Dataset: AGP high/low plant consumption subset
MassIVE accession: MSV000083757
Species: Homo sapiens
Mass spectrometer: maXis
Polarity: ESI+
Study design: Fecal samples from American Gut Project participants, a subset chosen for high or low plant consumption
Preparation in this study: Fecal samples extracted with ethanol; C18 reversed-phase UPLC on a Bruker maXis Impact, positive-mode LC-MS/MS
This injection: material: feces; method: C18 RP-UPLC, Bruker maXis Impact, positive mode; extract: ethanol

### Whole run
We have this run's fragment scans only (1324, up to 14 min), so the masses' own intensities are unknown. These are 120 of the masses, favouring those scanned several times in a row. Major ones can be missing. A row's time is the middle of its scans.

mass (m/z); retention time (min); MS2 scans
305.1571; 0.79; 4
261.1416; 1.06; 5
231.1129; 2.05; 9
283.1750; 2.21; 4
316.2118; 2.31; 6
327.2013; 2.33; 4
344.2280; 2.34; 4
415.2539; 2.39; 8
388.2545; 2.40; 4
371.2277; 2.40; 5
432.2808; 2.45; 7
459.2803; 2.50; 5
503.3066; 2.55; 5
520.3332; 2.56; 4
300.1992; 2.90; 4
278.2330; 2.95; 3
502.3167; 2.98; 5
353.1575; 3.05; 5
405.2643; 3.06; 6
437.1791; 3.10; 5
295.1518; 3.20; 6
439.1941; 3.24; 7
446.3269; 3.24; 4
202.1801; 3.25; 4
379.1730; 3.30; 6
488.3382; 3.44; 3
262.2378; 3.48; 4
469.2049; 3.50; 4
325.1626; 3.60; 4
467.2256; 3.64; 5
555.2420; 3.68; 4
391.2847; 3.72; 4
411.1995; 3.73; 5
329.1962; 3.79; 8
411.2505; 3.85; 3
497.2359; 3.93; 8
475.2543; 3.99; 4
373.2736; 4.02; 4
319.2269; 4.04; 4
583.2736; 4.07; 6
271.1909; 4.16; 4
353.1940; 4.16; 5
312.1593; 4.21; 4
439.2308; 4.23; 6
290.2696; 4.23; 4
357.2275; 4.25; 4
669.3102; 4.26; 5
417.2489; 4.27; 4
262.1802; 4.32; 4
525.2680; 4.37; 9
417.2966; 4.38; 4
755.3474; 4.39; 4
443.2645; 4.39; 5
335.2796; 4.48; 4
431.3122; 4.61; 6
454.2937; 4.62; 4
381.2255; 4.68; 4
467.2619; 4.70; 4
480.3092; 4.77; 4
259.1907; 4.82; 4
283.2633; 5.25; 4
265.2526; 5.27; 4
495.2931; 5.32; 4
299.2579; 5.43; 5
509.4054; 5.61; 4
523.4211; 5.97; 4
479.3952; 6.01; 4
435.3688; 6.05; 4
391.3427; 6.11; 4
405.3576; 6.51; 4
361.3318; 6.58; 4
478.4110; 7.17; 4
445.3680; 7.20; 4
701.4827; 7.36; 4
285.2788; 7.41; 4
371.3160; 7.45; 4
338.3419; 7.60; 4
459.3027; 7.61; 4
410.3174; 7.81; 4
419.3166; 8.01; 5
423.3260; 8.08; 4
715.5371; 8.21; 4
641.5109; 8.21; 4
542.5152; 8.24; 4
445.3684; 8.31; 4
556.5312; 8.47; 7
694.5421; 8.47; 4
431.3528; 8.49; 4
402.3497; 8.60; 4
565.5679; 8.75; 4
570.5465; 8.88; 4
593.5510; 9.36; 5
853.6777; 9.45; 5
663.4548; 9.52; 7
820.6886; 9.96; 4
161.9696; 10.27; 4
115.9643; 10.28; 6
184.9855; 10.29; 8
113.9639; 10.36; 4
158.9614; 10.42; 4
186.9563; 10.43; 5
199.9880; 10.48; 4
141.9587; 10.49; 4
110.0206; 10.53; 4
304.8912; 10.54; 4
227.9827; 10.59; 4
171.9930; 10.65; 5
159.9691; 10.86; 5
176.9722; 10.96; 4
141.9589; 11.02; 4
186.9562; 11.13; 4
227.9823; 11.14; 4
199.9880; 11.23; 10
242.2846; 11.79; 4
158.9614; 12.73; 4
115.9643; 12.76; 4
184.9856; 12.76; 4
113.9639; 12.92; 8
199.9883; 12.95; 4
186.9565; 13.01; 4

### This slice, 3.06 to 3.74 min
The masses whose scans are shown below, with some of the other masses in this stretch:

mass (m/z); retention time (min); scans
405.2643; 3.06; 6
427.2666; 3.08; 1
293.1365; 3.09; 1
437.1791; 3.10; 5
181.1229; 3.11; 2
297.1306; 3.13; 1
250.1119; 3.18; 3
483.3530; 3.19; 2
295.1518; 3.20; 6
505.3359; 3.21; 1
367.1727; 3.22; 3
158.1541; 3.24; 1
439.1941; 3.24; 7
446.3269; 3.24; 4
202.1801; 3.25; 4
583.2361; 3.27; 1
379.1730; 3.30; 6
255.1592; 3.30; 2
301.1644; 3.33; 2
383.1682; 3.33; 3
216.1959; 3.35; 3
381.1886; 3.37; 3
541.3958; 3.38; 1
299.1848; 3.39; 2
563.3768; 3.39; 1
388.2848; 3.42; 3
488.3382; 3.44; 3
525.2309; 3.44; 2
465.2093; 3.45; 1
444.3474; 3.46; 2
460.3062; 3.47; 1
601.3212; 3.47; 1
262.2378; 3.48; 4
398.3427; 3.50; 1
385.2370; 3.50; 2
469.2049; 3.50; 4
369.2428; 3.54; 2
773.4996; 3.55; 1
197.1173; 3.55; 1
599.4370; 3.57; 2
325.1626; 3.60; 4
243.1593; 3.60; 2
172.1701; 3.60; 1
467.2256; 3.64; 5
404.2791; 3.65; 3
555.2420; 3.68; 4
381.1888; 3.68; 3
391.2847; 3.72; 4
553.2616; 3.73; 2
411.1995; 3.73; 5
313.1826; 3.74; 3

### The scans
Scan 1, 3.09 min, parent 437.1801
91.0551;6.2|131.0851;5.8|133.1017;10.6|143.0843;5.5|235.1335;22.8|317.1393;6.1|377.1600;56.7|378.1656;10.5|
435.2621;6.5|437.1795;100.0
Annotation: Peaks explained: 377.1600 C20H25O7+, 317.1393 C18H21O5+, 235.1335 C14H19O3+, 133.1017 C10H13+, 131.0851 C10H11+, 91.0551 C7H7+. Tentative composition C22H29O9+.

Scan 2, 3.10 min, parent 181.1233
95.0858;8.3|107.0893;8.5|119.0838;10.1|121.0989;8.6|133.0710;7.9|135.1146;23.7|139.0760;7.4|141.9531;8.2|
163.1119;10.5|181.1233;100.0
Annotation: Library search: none. No formula scored well. Losses from the precursor: H2O to 163.1119, C3H6 to 139.0760. Fragments with one fitting formula: 163.1119 C11H15O+, 139.0760 C8H11O2+, 95.0858 C7H11+.

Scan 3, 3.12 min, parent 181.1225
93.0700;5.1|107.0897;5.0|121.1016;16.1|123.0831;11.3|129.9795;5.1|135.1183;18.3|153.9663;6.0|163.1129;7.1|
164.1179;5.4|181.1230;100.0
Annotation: Likely formula C11H16O2 ([M+H]+, ion C11H17O2+).

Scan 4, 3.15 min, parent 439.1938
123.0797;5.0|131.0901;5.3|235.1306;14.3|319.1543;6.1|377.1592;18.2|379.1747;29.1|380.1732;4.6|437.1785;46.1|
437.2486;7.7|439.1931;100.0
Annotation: Tentative composition C20H32NaO9+.

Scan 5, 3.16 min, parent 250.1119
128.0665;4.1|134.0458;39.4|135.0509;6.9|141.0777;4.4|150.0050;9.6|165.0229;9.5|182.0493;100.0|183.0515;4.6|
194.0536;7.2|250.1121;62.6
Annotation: Likely formula C11H15N5S ([M+H]+, ion C11H16N5S+). This scan alone may not settle the call.
Structure candidates for C11H15N5S [M+H]+, most likely first: N-(3-methylbut-2-enyl)-2-methylsulfanyl-7H-purin-6-amine, CSc1nc(NCC=C(C)C)c2[nH]cnc2n1 0.11; something else 0.89

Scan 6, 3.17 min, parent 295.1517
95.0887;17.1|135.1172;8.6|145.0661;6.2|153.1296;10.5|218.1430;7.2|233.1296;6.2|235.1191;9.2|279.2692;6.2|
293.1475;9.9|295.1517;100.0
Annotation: The ion is C14H24NaO5+. This scan alone may not settle the call.

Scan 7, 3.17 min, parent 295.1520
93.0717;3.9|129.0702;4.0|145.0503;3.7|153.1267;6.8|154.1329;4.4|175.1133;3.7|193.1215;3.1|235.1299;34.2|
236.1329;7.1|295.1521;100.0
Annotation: Assigned product ions: 153.1267 C10H17O+, 145.0503 C6H9O4+, 129.0702 C10H9+. Tentative composition C14H24NaO5+.

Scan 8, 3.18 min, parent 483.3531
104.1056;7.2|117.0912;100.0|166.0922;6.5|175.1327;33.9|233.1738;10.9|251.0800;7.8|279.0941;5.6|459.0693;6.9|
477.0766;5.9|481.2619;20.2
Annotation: [M+H]+ of C24H50O9, probably PPG (8), CC(O)COC(C)COC(C)COC(C)COC(C)COC(C)COC(C)COC(C)CO. Likely class: Organooxygen compounds.
Structure candidates for C24H50O9 [M+H]+, most likely first: PPG (8), CC(O)COC(C)COC(C)COC(C)COC(C)COC(C)COC(C)COC(C)CO 0.83; CC(O)COC(C)COC(C)COC(C)COCC(C)OCC(C)OCC(C)OCC(C)O 0.04; something else 0.13

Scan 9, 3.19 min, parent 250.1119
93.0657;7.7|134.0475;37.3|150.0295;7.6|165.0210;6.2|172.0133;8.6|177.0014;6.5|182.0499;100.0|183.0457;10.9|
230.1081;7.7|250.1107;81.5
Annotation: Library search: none. No formula scored well. Losses from the precursor: C5H8 to 182.0499.

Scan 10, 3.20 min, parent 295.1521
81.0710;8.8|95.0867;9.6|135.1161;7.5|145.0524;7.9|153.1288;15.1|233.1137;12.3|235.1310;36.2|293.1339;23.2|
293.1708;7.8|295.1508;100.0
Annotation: The ion is C14H24NaO5+. This scan alone may not settle the call.

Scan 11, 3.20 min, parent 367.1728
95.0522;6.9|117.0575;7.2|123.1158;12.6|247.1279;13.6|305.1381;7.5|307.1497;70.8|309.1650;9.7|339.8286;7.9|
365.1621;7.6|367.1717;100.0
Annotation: Tentative composition C17H28NaO7+. This scan alone may not settle the call.

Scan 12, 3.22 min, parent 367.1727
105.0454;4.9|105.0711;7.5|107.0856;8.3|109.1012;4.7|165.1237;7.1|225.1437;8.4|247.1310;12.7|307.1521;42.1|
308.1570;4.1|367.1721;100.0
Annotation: Tentative composition C17H28NaO7+.

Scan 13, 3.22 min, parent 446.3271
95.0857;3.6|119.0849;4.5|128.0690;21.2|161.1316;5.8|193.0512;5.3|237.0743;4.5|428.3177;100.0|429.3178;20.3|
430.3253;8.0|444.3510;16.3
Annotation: Tentative composition C27H44NO4+. This scan alone may not settle the call.

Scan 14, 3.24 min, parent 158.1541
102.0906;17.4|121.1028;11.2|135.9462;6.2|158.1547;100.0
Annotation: Likely formula C9H19NO ([M+H]+, ion C9H20NO+).

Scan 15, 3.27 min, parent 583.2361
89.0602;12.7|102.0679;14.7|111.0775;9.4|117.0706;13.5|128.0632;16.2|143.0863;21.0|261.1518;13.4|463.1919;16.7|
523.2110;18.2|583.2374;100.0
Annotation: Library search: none. No formula scored well. Fragments with one fitting formula: 143.0863 C11H11+, 117.0706 C9H9+, 89.0602 C4H9O2+. Commonly read as 89.0602 (polyethylene glycol unit), though other structures fit.

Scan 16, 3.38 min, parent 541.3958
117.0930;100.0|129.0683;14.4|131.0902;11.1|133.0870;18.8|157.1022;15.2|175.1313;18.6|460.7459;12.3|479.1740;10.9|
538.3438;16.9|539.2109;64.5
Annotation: The ion is C27H57O10+. This scan alone may not settle the call. Much of the strong signal is not assigned to this ion.

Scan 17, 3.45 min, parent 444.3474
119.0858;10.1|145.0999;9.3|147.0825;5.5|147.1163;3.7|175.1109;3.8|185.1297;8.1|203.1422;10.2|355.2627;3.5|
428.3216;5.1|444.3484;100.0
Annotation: Tentative composition C28H46NO3+.

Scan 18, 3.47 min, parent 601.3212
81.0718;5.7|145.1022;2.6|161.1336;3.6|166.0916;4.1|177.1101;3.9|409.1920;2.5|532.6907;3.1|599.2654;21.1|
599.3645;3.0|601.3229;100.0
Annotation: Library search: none. No formula scored well.

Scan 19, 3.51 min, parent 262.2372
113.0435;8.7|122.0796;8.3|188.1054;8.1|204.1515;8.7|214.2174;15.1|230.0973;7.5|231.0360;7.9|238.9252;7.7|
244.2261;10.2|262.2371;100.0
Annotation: Tentative composition C14H32NO3+. This scan alone may not settle the call.

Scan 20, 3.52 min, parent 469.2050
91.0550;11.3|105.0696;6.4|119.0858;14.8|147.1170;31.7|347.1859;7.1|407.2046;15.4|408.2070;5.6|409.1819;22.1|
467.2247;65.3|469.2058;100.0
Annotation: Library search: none. No formula scored well. Fragments with one fitting formula: 147.1170 C11H15+, 119.0858 C9H11+, 105.0696 C8H9+, 91.0550 C7H7+. Commonly read as 91.0550 (benzyl or tropylium), though other structures fit.

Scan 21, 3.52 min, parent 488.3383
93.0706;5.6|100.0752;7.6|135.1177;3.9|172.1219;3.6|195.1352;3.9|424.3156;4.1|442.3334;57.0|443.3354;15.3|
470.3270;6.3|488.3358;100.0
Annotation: Tentative composition C29H46NO5+. This scan alone may not settle the call.

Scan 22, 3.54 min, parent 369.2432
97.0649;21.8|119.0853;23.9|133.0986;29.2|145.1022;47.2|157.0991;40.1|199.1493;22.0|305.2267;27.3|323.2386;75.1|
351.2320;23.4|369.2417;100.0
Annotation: Tentative composition C24H33O3+.

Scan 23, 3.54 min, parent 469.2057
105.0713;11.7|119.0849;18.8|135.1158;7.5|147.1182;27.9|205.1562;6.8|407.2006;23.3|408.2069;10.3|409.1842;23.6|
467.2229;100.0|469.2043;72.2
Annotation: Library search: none. No formula scored well. Losses from the precursor: C2H4O2 to 409.1842.

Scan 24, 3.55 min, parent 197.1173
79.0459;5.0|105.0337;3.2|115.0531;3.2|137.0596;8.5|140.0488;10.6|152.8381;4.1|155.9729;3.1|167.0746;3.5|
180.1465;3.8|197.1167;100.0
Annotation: Tentative composition C11H17O3+.

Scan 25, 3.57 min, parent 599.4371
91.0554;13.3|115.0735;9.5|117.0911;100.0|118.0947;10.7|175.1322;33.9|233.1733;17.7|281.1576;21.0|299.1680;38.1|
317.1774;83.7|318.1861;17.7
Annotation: Tentative composition C30H63O11+. The call may need more than this one scan.

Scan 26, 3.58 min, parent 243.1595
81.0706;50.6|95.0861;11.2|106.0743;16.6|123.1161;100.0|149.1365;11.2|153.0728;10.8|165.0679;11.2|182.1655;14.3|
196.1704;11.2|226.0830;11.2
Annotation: Likely formula C13H22O4 ([M+H]+, ion C13H23O4+). This scan alone may not settle the call.

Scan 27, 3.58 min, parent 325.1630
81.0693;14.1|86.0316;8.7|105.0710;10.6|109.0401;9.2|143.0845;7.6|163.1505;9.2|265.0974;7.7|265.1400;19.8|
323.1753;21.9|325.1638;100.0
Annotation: Tentative composition C15H26NaO6+. This scan alone may not settle the call.

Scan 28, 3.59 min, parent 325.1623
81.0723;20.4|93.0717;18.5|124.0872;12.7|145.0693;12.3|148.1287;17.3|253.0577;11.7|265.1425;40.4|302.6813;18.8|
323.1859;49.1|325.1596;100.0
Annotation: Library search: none. No formula scored well. Losses from the precursor: C2H4O2 to 265.1425. Fragments with one fitting formula: 124.0872 C6H10N3+.

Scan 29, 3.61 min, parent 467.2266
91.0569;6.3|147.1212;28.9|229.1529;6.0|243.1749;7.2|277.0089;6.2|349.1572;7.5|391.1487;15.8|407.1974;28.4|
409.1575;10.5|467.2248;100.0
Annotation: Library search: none. No formula scored well.

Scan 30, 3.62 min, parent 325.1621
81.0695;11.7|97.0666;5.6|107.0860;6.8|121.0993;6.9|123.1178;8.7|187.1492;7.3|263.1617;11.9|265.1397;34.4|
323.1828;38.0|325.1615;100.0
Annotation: Tentative composition C15H26NaO6+.

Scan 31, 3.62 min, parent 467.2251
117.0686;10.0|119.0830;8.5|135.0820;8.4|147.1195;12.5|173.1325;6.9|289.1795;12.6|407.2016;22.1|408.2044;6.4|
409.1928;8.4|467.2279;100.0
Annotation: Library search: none. No formula scored well. Fragments with one fitting formula: 173.1325 C13H17+.

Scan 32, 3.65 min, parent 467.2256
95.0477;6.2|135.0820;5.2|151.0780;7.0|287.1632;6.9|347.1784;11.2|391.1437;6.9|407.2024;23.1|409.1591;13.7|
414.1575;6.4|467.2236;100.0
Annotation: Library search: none. No formula scored well. Losses from the precursor: C6H12O6 to 287.1632.

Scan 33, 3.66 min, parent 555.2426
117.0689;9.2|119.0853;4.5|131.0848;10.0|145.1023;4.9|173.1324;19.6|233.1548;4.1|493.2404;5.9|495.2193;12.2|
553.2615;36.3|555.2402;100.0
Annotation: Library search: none. No formula scored well. Fragments with one fitting formula: 173.1324 C13H17+, 119.0853 C9H11+.

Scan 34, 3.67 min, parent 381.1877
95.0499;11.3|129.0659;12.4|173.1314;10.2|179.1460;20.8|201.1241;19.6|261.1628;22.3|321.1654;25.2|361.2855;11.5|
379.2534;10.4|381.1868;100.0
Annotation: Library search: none. No formula scored well. Losses from the precursor: C6H12O6 to 201.1241. Fragments with one fitting formula: 129.0659 C5H9N2O2+, 95.0499 C6H7O+.

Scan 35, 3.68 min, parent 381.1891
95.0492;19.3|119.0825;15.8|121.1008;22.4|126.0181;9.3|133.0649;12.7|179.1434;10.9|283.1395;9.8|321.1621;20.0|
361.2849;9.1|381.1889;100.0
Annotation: Tentative composition C18H30NaO7+. This scan alone may not settle the call.

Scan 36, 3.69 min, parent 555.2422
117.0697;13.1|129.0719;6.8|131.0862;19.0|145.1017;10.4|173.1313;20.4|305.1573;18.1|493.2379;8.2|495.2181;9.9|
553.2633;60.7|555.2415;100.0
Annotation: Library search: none. No formula scored well. Fragments with one fitting formula: 145.1017 C11H13+, 131.0862 C10H11+, 117.0697 C9H9+.

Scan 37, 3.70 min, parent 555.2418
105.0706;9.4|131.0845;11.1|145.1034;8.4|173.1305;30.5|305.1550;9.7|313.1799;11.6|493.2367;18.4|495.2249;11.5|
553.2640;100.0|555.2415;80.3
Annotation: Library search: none. No formula scored well. Fragments with one fitting formula: 105.0706 C8H9+.

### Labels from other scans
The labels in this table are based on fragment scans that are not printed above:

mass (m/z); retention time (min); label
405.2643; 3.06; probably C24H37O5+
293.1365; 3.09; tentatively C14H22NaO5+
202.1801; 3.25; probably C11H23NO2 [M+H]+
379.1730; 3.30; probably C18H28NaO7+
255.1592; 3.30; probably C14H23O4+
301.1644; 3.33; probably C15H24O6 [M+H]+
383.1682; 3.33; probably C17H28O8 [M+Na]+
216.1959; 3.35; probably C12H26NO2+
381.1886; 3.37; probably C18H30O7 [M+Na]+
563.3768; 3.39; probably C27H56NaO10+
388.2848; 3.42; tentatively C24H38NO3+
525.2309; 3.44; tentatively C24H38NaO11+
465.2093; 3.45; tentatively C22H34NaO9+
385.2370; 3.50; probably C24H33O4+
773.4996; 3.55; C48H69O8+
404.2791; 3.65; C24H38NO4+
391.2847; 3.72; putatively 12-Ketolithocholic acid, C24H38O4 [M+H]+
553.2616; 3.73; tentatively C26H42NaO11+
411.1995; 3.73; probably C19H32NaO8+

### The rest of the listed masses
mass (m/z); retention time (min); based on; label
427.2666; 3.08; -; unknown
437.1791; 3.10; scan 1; tentatively C22H29O9+
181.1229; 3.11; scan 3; probably C11H16O2 [M+H]+
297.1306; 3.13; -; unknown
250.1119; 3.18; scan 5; probably C11H15N5S [M+H]+
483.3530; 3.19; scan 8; likely PPG (8), C24H50O9 [M+H]+, usually a lab contaminant
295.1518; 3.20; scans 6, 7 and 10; probably C14H24NaO5+
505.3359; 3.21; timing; probably [M+Na]+ of the molecule that gives 483.3530 (likely PPG (8)), usually a lab contaminant
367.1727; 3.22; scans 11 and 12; tentatively C17H28NaO7+
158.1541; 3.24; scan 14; probably C9H19NO [M+H]+
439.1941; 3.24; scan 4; tentatively C20H32NaO9+
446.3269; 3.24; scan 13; tentatively C27H44NO4+
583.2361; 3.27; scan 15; unknown
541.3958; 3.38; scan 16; probably C27H57O10+ (the spectrum may be mixed)
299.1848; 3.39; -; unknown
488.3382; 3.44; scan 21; tentatively C29H46NO5+
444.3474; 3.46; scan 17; tentatively C28H46NO3+
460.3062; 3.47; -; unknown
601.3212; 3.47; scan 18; unknown
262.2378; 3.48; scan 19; tentatively C14H32NO3+
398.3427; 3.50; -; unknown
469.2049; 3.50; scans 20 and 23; unknown
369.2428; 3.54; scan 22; tentatively C24H33O3+
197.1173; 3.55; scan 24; tentatively C11H17O3+
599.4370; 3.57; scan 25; tentatively C30H63O11+
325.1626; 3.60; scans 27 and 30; tentatively C15H26NaO6+
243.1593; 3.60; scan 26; probably C13H22O4 [M+H]+
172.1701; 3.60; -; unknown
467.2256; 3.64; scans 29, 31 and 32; unknown
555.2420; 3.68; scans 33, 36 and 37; unknown
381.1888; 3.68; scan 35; tentatively C18H30NaO7+
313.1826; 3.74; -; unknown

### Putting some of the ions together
- At 3.19 min, 2 masses probably come from one molecule, likely PPG (8) (C24H50O9), usually a lab contaminant: 483.3530 [M+H]+ and 505.3359 [M+Na]+.